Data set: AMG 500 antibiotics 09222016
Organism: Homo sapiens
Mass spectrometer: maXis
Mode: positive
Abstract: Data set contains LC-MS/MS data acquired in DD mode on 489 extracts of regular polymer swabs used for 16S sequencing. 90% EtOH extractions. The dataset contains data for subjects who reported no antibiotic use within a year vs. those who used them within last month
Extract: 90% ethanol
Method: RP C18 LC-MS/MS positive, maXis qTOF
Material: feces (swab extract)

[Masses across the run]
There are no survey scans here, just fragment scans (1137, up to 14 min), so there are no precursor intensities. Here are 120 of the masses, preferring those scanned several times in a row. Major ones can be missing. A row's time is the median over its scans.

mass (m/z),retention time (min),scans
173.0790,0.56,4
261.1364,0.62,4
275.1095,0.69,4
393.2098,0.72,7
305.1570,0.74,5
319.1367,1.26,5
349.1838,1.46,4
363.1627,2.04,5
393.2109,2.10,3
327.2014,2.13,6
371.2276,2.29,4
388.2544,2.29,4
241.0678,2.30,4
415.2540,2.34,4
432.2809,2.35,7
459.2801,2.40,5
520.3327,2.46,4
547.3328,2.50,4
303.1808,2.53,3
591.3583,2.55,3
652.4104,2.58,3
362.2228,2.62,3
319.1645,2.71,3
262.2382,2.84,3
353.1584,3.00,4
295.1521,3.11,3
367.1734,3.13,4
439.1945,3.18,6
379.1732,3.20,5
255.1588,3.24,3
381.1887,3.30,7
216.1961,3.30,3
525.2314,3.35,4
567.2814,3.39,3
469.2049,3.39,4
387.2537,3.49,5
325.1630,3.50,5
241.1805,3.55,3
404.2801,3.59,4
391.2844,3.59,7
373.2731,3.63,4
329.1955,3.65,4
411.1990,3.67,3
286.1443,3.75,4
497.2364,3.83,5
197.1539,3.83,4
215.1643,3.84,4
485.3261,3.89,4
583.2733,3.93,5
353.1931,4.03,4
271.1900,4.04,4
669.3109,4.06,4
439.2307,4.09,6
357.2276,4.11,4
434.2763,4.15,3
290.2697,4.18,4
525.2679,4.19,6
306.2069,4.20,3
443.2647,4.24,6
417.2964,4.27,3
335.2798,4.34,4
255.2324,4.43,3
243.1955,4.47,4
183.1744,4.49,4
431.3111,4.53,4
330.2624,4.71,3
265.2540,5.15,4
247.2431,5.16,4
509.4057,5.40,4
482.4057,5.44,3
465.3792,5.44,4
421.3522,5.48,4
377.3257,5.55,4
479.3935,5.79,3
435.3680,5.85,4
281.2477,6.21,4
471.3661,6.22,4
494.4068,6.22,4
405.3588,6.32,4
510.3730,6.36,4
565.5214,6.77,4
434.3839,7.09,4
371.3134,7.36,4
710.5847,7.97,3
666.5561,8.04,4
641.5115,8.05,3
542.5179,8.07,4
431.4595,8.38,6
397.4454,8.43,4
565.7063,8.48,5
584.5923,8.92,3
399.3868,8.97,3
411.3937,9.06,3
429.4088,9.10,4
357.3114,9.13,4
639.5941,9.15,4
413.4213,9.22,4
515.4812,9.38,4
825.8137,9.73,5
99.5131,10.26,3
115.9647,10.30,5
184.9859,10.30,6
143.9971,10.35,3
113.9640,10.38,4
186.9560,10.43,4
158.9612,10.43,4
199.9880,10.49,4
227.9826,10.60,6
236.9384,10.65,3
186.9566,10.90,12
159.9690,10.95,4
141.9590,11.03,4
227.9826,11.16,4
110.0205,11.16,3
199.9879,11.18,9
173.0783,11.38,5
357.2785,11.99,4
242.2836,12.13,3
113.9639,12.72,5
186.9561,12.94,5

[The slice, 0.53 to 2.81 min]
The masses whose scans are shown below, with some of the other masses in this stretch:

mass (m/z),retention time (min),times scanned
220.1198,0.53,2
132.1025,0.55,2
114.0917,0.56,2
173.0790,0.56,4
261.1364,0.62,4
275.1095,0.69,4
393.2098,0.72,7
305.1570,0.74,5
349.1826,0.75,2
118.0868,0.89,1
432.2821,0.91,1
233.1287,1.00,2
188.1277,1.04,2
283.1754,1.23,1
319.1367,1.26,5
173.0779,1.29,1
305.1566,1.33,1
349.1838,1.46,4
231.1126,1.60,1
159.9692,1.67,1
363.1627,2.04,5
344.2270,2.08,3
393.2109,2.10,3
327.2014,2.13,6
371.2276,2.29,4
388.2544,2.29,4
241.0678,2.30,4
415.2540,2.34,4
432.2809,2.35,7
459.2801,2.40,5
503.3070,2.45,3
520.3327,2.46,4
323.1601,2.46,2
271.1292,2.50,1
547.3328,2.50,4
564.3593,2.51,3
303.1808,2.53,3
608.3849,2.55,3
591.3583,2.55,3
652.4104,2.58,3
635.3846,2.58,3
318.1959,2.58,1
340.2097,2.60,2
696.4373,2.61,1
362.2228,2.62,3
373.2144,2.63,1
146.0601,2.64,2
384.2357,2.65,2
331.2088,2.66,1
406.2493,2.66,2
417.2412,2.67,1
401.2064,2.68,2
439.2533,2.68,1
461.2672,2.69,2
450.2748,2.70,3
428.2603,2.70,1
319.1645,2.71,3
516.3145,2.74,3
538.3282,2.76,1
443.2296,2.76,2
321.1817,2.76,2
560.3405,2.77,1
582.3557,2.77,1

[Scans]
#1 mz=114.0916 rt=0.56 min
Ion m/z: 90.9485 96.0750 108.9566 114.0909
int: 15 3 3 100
Ion formula C6H12NO+; adduct and structure open.

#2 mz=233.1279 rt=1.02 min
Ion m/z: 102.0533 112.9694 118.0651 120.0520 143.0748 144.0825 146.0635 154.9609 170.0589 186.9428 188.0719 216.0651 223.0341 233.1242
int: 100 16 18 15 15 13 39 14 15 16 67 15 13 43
[M+H]+ of C13H16N2O2, probably 2-(dimethylamino)-3-(1H-indol-3-yl)propanoic acid, CN(C)C(Cc1c[nH]c2ccccc12)C(=O)O. Likely class: Indoles and derivatives. A better scan would help confirm this.
Possible structures for C13H16N2O2 [M+H]+ (probability):
  0.73 2-(dimethylamino)-3-(1H-indol-3-yl)propanoic acid, CN(C)C(Cc1c[nH]c2ccccc12)C(=O)O
  0.27 not listed
Peak formulas, by exact mass:
  188.0719: C11H10NO2+ (C2H7N lost)
  170.0589: C11H8NO+
  144.0825: C10H10N+ (C3H7NO2 lost)
  118.0651: C8H8N+ (*c1c[nH]c2ccccc12)
  102.0533: C4H8NO2+ (*C(C(=O)O)N(C)C)

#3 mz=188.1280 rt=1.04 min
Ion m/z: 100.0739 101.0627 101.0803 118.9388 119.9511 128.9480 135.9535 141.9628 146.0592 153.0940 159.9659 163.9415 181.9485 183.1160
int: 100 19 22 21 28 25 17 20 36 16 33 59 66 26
Best ion formula, uncertain: C9H18NO3+. Much of the strong signal is not assigned to this ion.

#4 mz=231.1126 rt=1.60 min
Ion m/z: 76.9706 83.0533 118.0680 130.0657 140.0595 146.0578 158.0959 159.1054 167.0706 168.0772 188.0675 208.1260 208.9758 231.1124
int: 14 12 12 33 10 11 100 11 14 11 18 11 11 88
Ion formula C13H15N2O2+; adduct and structure open.
Possible structures for C13H14N2O2 [M+H]+ (probability):
  0.25 Tetrahydroharman-3-carboxylic acid, CC1NC(C(=O)O)Cc2c1[nH]c1ccccc21
  0.05 CC1Cc2c([nH]c3ccccc23)C(C(=O)O)N1
  0.70 not listed
Peak formulas, by exact mass:
  231.1124: C13H15N2O2+ (precursor)
  158.0959: C11H12N+ (C2H3NO2 lost)
  130.0657: C9H8N+ (C4H7NO2 lost)

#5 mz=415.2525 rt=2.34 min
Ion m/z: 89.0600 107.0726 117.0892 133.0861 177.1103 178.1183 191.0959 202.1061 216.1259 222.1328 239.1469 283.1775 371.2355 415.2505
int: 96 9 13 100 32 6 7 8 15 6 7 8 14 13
Tentatively Nonaethylene glycol, OCCOCCOCCOCCOCCOCCOCCOCCOCCO or a related isomer (C18H38O10, [M+H]+). Likely class: Organooxygen compounds.
Possible structures for C18H38O10 [M+H]+ (probability):
  0.47 Nonaethylene glycol, OCCOCCOCCOCCOCCOCCOCCOCCOCCO
  0.53 not listed
Peak formulas, by exact mass:
  415.2505: C18H39O10+ (precursor)
  283.1775: C12H27O7+ (C6H12O3 lost)
  239.1469: C10H23O6+ (C8H16O4 lost)
  177.1103: C8H17O4+
  133.0861: C6H13O3+
  117.0892: C6H13O2+
  89.0600: C4H9O2+

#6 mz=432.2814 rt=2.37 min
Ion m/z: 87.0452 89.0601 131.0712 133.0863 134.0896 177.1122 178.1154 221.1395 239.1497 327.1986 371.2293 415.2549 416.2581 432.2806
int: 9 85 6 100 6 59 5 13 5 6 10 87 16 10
Appears at about the same time as scan 5, and together they fit one molecule, C18H38O10, as [M+H]+ there and [M+NH4]+ here. [M+NH4]+ of C18H38O10, probably Nonaethylene glycol, OCCOCCOCCOCCOCCOCCOCCOCCOCCO.
Possible structures for C18H38O10 [M+NH4]+ (probability):
  0.86 Nonaethylene glycol, OCCOCCOCCOCCOCCOCCOCCOCCOCCO
  0.14 not listed
Peak formulas, by exact mass:
  432.2806: C18H42NO10+ (precursor)
  415.2549: C18H39O10+ (NH3 lost)
  371.2293: C16H35O9+ (*OCCOCCOCCOCCOCCOCCOCCOCCO)
  327.1986: C14H31O8+ (*OCCOCCOCCOCCOCCOCCOCCO)
  239.1497: C10H23O6+ (*OCCOCCOCCOCCOCCO)
  221.1395: C10H21O5+ (*CCOCCOCCOCCOCCO)
  177.1122: C8H17O4+ (*CCOCCOCCOCCO)
  133.0863: C6H13O3+ (*CCOCCOCCO)
  131.0712: C6H11O3+
  89.0601: C4H9O2+ (*CCOCCO)
  87.0452: C4H7O2+

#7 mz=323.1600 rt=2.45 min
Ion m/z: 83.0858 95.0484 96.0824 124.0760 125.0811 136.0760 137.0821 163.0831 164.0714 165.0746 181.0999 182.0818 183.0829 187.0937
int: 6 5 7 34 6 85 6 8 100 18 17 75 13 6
Best ion formula, uncertain: C16H23N2O5+.
Peak formulas, by exact mass:
  182.0818: C9H12NO3+ (C7H11NO2 lost)
  181.0999: C14H13+
  164.0714: C9H10NO2+ (C7H13NO3 lost)
  136.0760: C8H10NO+ (C8H13NO4 lost)
  124.0760: C7H10NO+ (C9H13NO4 lost)
  96.0824: C6H10N+
  95.0484: C6H7O+
  83.0858: C6H11+

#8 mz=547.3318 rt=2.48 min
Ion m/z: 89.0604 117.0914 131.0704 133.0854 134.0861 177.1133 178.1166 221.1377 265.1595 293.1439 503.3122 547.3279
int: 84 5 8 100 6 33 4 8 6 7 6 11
[M+H]+ of C24H50O13; best candidate, uncertain: dodecaethylene glycol, OCCOCCOCCOCCOCCOCCOCCOCCOCCOCCOCCOCCO.
Possible structures for C24H50O13 [M+H]+ (probability):
  0.69 dodecaethylene glycol, OCCOCCOCCOCCOCCOCCOCCOCCOCCOCCOCCOCCO
  0.31 not listed
Peak formulas, by exact mass:
  547.3279: C24H51O13+ (precursor)
  503.3122: C22H47O12+ (C2H4O lost)
  265.1595: C19H21O+
  221.1377: C10H21O5+
  177.1133: C8H17O4+
  133.0854: C6H13O3+
  131.0704: C6H11O3+
  117.0914: C6H13O2+
  89.0604: C4H9O2+

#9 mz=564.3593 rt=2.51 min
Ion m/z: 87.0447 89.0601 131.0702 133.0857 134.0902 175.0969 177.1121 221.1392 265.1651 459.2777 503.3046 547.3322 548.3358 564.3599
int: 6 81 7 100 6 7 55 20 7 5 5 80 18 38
Elutes with scan 8, and the two masses fit one molecule, C24H50O13, as [M+H]+ there and [M+NH4]+ here. [M+NH4]+ of C24H50O13. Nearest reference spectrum dodecaethylene glycol, OCCOCCOCCOCCOCCOCCOCCOCCOCCOCCOCCOCCO; the fit is partial, so an isomer is as likely.
Peak formulas, by exact mass:
  564.3599: C24H54NO13+ (precursor)
  547.3322: C24H51O13+ (NH3 lost)
  503.3046: C22H47O12+ (C2H7NO lost)
  265.1651: C12H25O6+
  221.1392: C10H21O5+
  177.1121: C8H17O4+
  175.0969: C8H15O4+
  133.0857: C6H13O3+
  131.0702: C6H11O3+
  89.0601: C4H9O2+
  87.0447: C4H7O2+

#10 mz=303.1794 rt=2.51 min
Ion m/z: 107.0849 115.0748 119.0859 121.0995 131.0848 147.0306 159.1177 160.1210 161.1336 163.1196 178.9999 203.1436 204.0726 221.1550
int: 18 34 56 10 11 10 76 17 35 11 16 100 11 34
Best ion formula, uncertain: C15H27O6+.
Peak formulas, by exact mass:
  221.1550: C14H21O2+
  203.1436: C14H19O+
  161.1336: C12H17+
  159.1177: C12H15+
  147.0306: C5H7O5+ (C10H20O lost)
  131.0848: C10H11+
  121.0995: C9H13+ (C6H14O6 lost)
  119.0859: C9H11+
  115.0748: C6H11O2+ (C9H16O4 lost)
  107.0849: C8H11+ (C7H16O6 lost)

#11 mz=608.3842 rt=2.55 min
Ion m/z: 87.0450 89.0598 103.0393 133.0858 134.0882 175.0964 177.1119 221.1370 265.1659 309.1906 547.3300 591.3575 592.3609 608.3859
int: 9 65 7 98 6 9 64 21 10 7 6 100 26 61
Ion formula C26H58NO14+; adduct and structure open. Likely class: Organooxygen compounds.
Peak formulas, by exact mass:
  608.3859: C26H58NO14+ (precursor)
  591.3575: C26H55O14+ (NH3 lost)
  547.3300: C24H51O13+ (C2H7NO lost)
  309.1906: C14H29O7+
  265.1659: C12H25O6+
  221.1370: C10H21O5+
  177.1119: C8H17O4+
  175.0964: C8H15O4+
  133.0858: C6H13O3+
  103.0393: C4H7O3+
  89.0598: C4H9O2+
  87.0450: C4H7O2+

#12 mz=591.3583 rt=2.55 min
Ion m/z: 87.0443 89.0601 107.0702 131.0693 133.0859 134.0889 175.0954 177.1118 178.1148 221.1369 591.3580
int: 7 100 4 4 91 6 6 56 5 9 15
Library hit: HO-PEG13-OH; C26H54O14; [M+H]+; OCCOCCOCCOCCOCCOCCOCCOCCOCCOCCOCCOCCOCCO. Stereochemistry is not determined.
Peak formulas, by exact mass:
  591.3580: C26H55O14+ (precursor)
  221.1369: C10H21O5+ (*CCOCCOCCOCCOCCO)
  177.1118: C8H17O4+ (*CCOCCOCCOCCO)
  175.0954: C8H15O4+
  133.0859: C6H13O3+ (*CCOCCOCCO)
  131.0693: C6H11O3+
  89.0601: C4H9O2+ (*CCOCCO)
  87.0443: C4H7O2+

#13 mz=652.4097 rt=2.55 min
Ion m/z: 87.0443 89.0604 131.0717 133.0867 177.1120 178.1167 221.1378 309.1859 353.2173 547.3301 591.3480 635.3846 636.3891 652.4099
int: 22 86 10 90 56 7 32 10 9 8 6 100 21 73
[M+NH4]+ of C28H58O15, probably HO-PEG14-OH, OCCOCCOCCOCCOCCOCCOCCOCCOCCOCCOCCOCCOCCOCCO.
Possible structures for C28H58O15 [M+NH4]+ (probability):
  0.84 HO-PEG14-OH, OCCOCCOCCOCCOCCOCCOCCOCCOCCOCCOCCOCCOCCOCCO
  0.16 not listed
Peak formulas, by exact mass:
  635.3846: C28H59O15+ (NH3 lost)
  547.3301: C24H51O13+ (*OCCOCCOCCOCCOCCOCCOCCOCCOCCOCCOCCOCCO)
  353.2173: C16H33O8+ (*CCOCCOCCOCCOCCOCCOCCOCCO)
  309.1859: C21H25O2+
  221.1378: C10H21O5+ (*CCOCCOCCOCCOCCO)
  177.1120: C8H17O4+ (*CCOCCOCCOCCO)
  133.0867: C6H13O3+ (*CCOCCOCCO)
  131.0717: C6H11O3+
  89.0604: C4H9O2+ (*CCOCCO)
  87.0443: C4H7O2+

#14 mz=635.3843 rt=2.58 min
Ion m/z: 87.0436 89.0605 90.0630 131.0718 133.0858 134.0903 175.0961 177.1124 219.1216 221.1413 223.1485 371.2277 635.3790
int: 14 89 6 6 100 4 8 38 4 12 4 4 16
Appears at about the same time as scan 13, and together they fit one molecule, C28H58O15, as [M+NH4]+ there and [M+H]+ here. [M+H]+ of C28H58O15, probably HO-PEG14-OH, OCCOCCOCCOCCOCCOCCOCCOCCOCCOCCOCCOCCOCCOCCO. Likely class: Organooxygen compounds.
Possible structures for C28H58O15 [M+H]+ (probability):
  0.80 HO-PEG14-OH, OCCOCCOCCOCCOCCOCCOCCOCCOCCOCCOCCOCCOCCOCCO
  0.20 not listed
Peak formulas, by exact mass:
  635.3790: C28H59O15+ (precursor)
  371.2277: C16H35O9+ (*OCCOCCOCCOCCOCCOCCOCCOCCO)
  223.1485: C17H19+
  219.1216: C10H19O5+
  177.1124: C8H17O4+ (*CCOCCOCCOCCO)
  175.0961: C8H15O4+
  133.0858: C6H13O3+ (*CCOCCOCCO)
  131.0718: C6H11O3+
  89.0605: C4H9O2+ (*CCOCCO)
  87.0436: C4H7O2+

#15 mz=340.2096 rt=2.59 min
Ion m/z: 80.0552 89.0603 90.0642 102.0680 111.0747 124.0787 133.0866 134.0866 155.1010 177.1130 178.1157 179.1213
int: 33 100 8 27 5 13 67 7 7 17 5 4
Best ion formula, uncertain: C18H30NO5+. A better scan would help confirm this.

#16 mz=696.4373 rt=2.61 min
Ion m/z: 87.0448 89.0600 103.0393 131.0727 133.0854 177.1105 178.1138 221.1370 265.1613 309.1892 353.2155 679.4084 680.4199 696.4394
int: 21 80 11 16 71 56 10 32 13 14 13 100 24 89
[M+NH4]+ of C30H62O16, probably HO-PEG15-OH, OCCOCCOCCOCCOCCOCCOCCOCCOCCOCCOCCOCCOCCOCCOCCO.
Possible structures for C30H62O16 [M+NH4]+ (probability):
  0.74 HO-PEG15-OH, OCCOCCOCCOCCOCCOCCOCCOCCOCCOCCOCCOCCOCCOCCOCCO
  0.26 not listed
Peak formulas, by exact mass:
  696.4394: C30H66NO16+ (precursor)
  679.4084: C30H63O16+ (NH3 lost)
  309.1892: C14H29O7+ (*CCOCCOCCOCCOCCOCCOCCO)
  265.1613: C19H21O+
  221.1370: C10H21O5+ (*CCOCCOCCOCCOCCO)
  177.1105: C8H17O4+ (*CCOCCOCCOCCO)
  133.0854: C6H13O3+ (*CCOCCOCCO)
  103.0393: C4H7O3+
  89.0600: C4H9O2+ (*CCOCCO)
  87.0448: C4H7O2+

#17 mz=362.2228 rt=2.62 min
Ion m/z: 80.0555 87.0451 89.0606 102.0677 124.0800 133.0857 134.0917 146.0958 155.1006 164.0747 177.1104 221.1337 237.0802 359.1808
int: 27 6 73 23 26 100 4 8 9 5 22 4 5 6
By mass alone: 89.0606 C4H9O2+, 87.0451 C4H7O2+. No formula scored well. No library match.

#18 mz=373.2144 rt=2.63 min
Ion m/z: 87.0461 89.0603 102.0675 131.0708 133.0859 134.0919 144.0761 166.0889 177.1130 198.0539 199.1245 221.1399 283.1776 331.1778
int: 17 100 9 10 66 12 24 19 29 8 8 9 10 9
Probably not a sample metabolite as such: magnesium adduct ion, MgC17H35NO4S+.

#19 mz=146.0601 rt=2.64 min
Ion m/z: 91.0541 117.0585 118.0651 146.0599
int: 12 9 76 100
Ion formula C9H8NO+; adduct and structure open.
Peak formulas, by exact mass:
  146.0599: C9H8NO+ (precursor)
  118.0651: C8H8N+ (CO lost)
  91.0541: C7H7+ (C2HNO lost)

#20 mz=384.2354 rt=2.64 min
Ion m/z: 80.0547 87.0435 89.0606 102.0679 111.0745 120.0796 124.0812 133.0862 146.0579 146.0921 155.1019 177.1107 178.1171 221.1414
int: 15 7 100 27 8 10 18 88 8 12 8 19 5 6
Best ion formula, uncertain: C20H34NO6+. A better scan would help confirm this.
Peak formulas, by exact mass:
  177.1107: C8H17O4+
  133.0862: C6H13O3+
  120.0796: C8H10N+
  89.0606: C4H9O2+
  87.0435: C4H7O2+

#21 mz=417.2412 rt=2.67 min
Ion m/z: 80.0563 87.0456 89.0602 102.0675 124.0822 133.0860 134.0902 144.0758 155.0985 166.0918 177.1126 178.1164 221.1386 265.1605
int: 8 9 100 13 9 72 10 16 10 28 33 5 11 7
Probably not a sample metabolite as such: magnesium adduct ion, MgC13H37N4O9+.

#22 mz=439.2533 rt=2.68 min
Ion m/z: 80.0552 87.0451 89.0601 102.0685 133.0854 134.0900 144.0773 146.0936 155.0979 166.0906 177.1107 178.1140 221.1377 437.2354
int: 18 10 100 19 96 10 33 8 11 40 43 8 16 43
By mass alone: 89.0601 C4H9O2+, 87.0451 C4H7O2+. No formula scored well. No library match.

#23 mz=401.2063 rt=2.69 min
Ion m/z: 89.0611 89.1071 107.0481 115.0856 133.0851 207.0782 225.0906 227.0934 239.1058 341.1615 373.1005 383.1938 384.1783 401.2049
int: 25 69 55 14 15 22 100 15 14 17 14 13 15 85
Best ion formula, uncertain: C22H29N2O5+.
Possible structures for C22H28N2O5 [M+H]+ (probability):
  0.33 CCOc1ccc(CC(C)(C)NCC(O)c2cc(O)cc3c2OCC(=O)N3)cc1
  0.67 not listed
Peak formulas, by exact mass:
  401.2049: C22H29N2O5+ (precursor)
  384.1783: C22H26NO5+ (NH3 lost)
  383.1938: C22H27N2O4+ (H2O lost)
  239.1058: C16H15O2+ (C6H14N2O3 lost)
  225.0906: C15H13O2+ (C7H16N2O3 lost)
  115.0856: C5H11N2O+
  107.0481: C7H7O+
  89.1071: C4H13N2+

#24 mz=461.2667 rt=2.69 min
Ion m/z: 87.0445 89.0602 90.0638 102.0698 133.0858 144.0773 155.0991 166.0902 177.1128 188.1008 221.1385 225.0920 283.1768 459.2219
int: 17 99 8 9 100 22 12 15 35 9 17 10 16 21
By mass alone: 89.0602 C4H9O2+, 87.0445 C4H7O2+. No formula scored well. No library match.

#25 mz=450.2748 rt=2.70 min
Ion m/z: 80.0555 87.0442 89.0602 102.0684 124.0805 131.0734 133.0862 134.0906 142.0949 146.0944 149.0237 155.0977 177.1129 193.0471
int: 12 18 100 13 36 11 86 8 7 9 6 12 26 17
Best ion formula, uncertain: C21H40NO9+. This ion alone may not settle the call.
Peak formulas, by exact mass:
  177.1129: C8H17O4+
  149.0237: C8H5O3+
  133.0862: C6H13O3+
  89.0602: C4H9O2+
  87.0442: C4H7O2+

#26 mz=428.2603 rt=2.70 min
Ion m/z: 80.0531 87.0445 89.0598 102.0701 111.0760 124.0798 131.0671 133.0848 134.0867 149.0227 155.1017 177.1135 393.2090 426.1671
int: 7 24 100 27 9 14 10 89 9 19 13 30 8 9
Best ion formula, uncertain: C22H38NO7+. A better scan would help confirm this.
Peak formulas, by exact mass:
  177.1135: C8H17O4+
  149.0227: C8H5O3+
  133.0848: C6H13O3+
  89.0598: C4H9O2+
  87.0445: C4H7O2+

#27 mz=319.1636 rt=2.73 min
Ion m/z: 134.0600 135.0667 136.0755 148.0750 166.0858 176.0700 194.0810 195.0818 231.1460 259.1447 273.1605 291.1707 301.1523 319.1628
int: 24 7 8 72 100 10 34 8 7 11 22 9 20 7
Ion C17H23N2O4+, likely [M+H]+ of C17H22N2O4; structure open. A better scan would help confirm this.
Possible structures for C17H22N2O4 [M+H]+ (probability):
  0.17 CCc1c(Cc2[nH]c(C(=O)O)c(C)c2CC)[nH]c(C(=O)O)c1C
  0.04 CCc1c(Cc2[nH]c(C(=O)O)c(CC)c2C)[nH]c(C(=O)O)c1C
  0.79 not listed
Peak formulas, by exact mass:
  319.1628: C17H23N2O4+ (precursor)
  301.1523: C17H21N2O3+ (H2O lost)
  291.1707: C16H23N2O3+ (CO lost)
  273.1605: C16H21N2O2+ (CH2O2 lost)
  259.1447: C15H19N2O2+ (C2H4O2 lost)
  194.0810: C10H12NO3+ (C7H11NO lost)
  176.0700: C10H10NO2+ (C7H13NO2 lost)
  166.0858: C9H12NO2+ (C8H11NO2 lost)
  148.0750: C9H10NO+ (C8H13NO3 lost)
  136.0755: C8H10NO+ (C9H13NO3 lost)
  135.0667: C5H11O4+ (C12H12N2 lost)
  134.0600: C8H8NO+ (C9H15NO3 lost)

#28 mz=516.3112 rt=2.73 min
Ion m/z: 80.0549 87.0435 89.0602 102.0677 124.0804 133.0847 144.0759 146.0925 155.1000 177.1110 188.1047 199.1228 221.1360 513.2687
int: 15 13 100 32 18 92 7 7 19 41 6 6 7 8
By mass alone: 89.0602 C4H9O2+, 87.0435 C4H7O2+. No formula scored well. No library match.

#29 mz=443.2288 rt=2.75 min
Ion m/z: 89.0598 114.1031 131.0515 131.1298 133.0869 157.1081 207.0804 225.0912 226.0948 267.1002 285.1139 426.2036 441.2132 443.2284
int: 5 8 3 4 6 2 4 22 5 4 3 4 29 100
Ion C23H31N4O5+, likely [M+H]+ of C23H30N4O5; structure open.
Peak formulas, by exact mass:
  443.2284: C23H31N4O5+ (precursor)
  426.2036: C23H28N3O5+ (NH3 lost)
  285.1139: C17H17O4+ (C6H14N4O lost)
  225.0912: C15H13O2+
  207.0804: C15H11O+
  157.1081: C6H13N4O+
  131.1298: C5H15N4+
  114.1031: C5H12N3+

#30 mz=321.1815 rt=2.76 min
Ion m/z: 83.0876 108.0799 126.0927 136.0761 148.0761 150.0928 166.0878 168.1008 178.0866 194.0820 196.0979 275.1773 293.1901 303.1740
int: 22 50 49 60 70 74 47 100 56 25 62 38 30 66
Ion C17H25N2O4+, likely [M+H]+ of C17H24N2O4; structure open.
Peak formulas, by exact mass:
  303.1740: C17H23N2O3+ (H2O lost)
  275.1773: C16H23N2O2+ (CH2O2 lost)
  196.0979: C10H14NO3+ (C7H11NO lost)
  194.0820: C10H12NO3+ (C7H13NO lost)
  178.0866: C10H12NO2+ (C7H13NO2 lost)
  168.1008: C9H14NO2+ (C8H11NO2 lost)
  166.0878: C9H12NO2+ (C8H13NO2 lost)
  150.0928: C9H12NO+ (C8H13NO3 lost)
  148.0761: C9H10NO+ (C8H15NO3 lost)
  136.0761: C8H10NO+ (C9H15NO3 lost)
  126.0927: C7H12NO+ (C10H13NO3 lost)
  108.0799: C7H10N+

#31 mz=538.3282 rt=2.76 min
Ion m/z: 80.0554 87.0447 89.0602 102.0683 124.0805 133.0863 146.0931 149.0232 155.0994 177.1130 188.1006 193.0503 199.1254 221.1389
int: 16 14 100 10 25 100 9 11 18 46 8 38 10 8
Best ion formula, uncertain: C25H48NO11+. This ion alone may not settle the call.
Peak formulas, by exact mass:
  221.1389: C10H21O5+
  193.0503: C10H9O4+
  177.1130: C8H17O4+
  149.0232: C8H5O3+
  133.0863: C6H13O3+
  89.0602: C4H9O2+
  87.0447: C4H7O2+

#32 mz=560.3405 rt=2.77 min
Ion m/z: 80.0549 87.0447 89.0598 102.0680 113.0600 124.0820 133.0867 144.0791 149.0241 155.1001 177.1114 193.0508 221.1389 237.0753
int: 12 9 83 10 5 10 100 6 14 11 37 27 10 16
By mass alone: 89.0598 C4H9O2+, 87.0447 C4H7O2+. No formula scored well. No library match.

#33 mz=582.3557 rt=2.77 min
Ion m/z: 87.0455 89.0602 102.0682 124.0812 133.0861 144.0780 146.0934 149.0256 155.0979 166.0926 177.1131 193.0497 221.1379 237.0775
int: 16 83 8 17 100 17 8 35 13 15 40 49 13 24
By mass alone: 89.0602 C4H9O2+, 87.0455 C4H7O2+. No formula scored well. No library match.

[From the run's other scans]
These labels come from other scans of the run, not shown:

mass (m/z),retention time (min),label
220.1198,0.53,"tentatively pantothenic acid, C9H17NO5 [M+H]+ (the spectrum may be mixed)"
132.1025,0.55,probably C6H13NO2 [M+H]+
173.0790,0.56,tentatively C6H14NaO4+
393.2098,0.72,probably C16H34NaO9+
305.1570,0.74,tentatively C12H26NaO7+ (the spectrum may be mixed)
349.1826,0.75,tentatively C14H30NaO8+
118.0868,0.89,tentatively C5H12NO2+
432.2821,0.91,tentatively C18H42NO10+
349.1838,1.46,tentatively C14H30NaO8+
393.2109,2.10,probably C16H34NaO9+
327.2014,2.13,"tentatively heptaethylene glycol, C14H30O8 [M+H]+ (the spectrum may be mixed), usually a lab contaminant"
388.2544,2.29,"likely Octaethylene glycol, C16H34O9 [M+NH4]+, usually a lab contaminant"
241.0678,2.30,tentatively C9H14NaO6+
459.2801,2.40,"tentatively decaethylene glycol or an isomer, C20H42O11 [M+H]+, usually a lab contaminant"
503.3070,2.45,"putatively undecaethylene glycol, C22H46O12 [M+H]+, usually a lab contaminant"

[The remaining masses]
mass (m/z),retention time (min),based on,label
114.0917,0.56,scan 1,probably C6H12NO+
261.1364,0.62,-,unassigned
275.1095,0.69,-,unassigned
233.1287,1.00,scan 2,"likely 2-(dimethylamino)-3-(1H-indol-3-yl)propanoic acid, C13H16N2O2 [M+H]+"
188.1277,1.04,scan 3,tentatively C9H18NO3+ (the spectrum may be mixed)
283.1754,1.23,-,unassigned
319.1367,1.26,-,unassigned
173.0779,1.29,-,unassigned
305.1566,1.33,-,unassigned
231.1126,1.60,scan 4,C13H15N2O2+
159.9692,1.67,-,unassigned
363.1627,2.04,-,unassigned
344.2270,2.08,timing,"probably [M+NH4]+ of the molecule that gives 327.2014 (tentatively heptaethylene glycol), usually a lab contaminant"
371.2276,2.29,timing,"probably [M+H]+ of the molecule that gives 388.2544 (likely Octaethylene glycol), usually a lab contaminant"
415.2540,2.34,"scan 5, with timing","probably [M+H]+ of the molecule that gives 432.2809 (likely Nonaethylene glycol), usually a lab contaminant"
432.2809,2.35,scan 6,"likely Nonaethylene glycol, C18H38O10 [M+NH4]+, usually a lab contaminant"
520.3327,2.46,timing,"probably [M+NH4]+ of the molecule that gives 503.3070 (putatively undecaethylene glycol), usually a lab contaminant"
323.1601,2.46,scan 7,tentatively C16H23N2O5+
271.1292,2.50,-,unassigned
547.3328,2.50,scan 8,"tentatively dodecaethylene glycol, C24H50O13 [M+H]+, usually a lab contaminant"
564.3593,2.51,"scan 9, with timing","probably [M+NH4]+ of the molecule that gives 547.3328 (tentatively dodecaethylene glycol), usually a lab contaminant"
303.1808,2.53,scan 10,tentatively C15H27O6+
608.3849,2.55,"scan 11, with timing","probably [M+NH4]+ of the molecule that gives 591.3583 (putatively HO-PEG13-OH), usually a lab contaminant"
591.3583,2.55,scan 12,"putatively HO-PEG13-OH, C26H54O14 [M+H]+, usually a lab contaminant"
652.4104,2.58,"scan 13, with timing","probably [M+NH4]+ of the molecule that gives 635.3846 (likely HO-PEG14-OH), usually a lab contaminant"
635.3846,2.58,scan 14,"likely HO-PEG14-OH, C28H58O15 [M+H]+, usually a lab contaminant"
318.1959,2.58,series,"likely an ethoxylated polymer, in a series 44.026 Da apart in neutral mass"
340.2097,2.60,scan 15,"tentatively C18H30NO5+, in a PEG-type series, so probably a contaminant"
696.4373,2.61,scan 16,"likely HO-PEG15-OH, C30H62O16 [M+NH4]+, usually a lab contaminant"
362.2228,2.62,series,"likely an ethoxylated polymer, in a series 44.026 Da apart in neutral mass"
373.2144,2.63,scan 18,probably a magnesium adduct ion
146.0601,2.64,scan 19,C9H8NO+
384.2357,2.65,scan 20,"tentatively C20H34NO6+, in a PEG-type series, so probably a contaminant"
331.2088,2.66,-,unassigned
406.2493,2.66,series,"likely an ethoxylated polymer, in a series 44.026 Da apart in neutral mass"
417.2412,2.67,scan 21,probably a magnesium adduct ion
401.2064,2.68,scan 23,tentatively C22H29N2O5+
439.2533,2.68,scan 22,unassigned
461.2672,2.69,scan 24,unassigned
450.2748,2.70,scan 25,"tentatively C21H40NO9+, in a PEG-type series, so probably a contaminant"
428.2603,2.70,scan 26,"tentatively C22H38NO7+, in a PEG-type series, so probably a contaminant"
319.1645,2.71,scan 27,probably C17H22N2O4 [M+H]+
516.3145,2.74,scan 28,unassigned
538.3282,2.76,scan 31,tentatively C25H48NO11+
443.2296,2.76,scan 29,probably C23H30N4O5 [M+H]+
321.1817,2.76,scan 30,probably C17H24N2O4 [M+H]+
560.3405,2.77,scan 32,unassigned
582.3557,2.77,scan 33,unassigned

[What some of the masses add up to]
- At 2.13 min, 2 masses probably come from one molecule, tentatively heptaethylene glycol (C14H30O8), usually a lab contaminant: 327.2014 [M+H]+ and 344.2270 [M+NH4]+.
- At 2.29 min, 2 masses probably come from one molecule, likely Octaethylene glycol (C16H34O9), usually a lab contaminant: 388.2544 [M+NH4]+ and 371.2276 [M+H]+.
- At 2.35 min, 2 masses probably come from one molecule, likely Nonaethylene glycol (C18H38O10), usually a lab contaminant: 432.2809 [M+NH4]+ and 415.2540 [M+H]+.
- At 2.45 min, 2 masses probably come from one molecule, putatively undecaethylene glycol (C22H46O12), usually a lab contaminant: 503.3070 [M+H]+ and 520.3327 [M+NH4]+.
- At 2.50 min, 2 masses probably come from one molecule, tentatively dodecaethylene glycol (C24H50O13), usually a lab contaminant: 547.3328 [M+H]+ and 564.3593 [M+NH4]+.
- At 2.55 min, 2 masses probably come from one molecule, putatively HO-PEG13-OH (C26H54O14), usually a lab contaminant: 591.3583 [M+H]+ and 608.3849 [M+NH4]+.
- At 2.58 min, 2 masses probably come from one molecule, likely HO-PEG14-OH (C28H58O15), usually a lab contaminant: 635.3846 [M+H]+ and 652.4104 [M+NH4]+.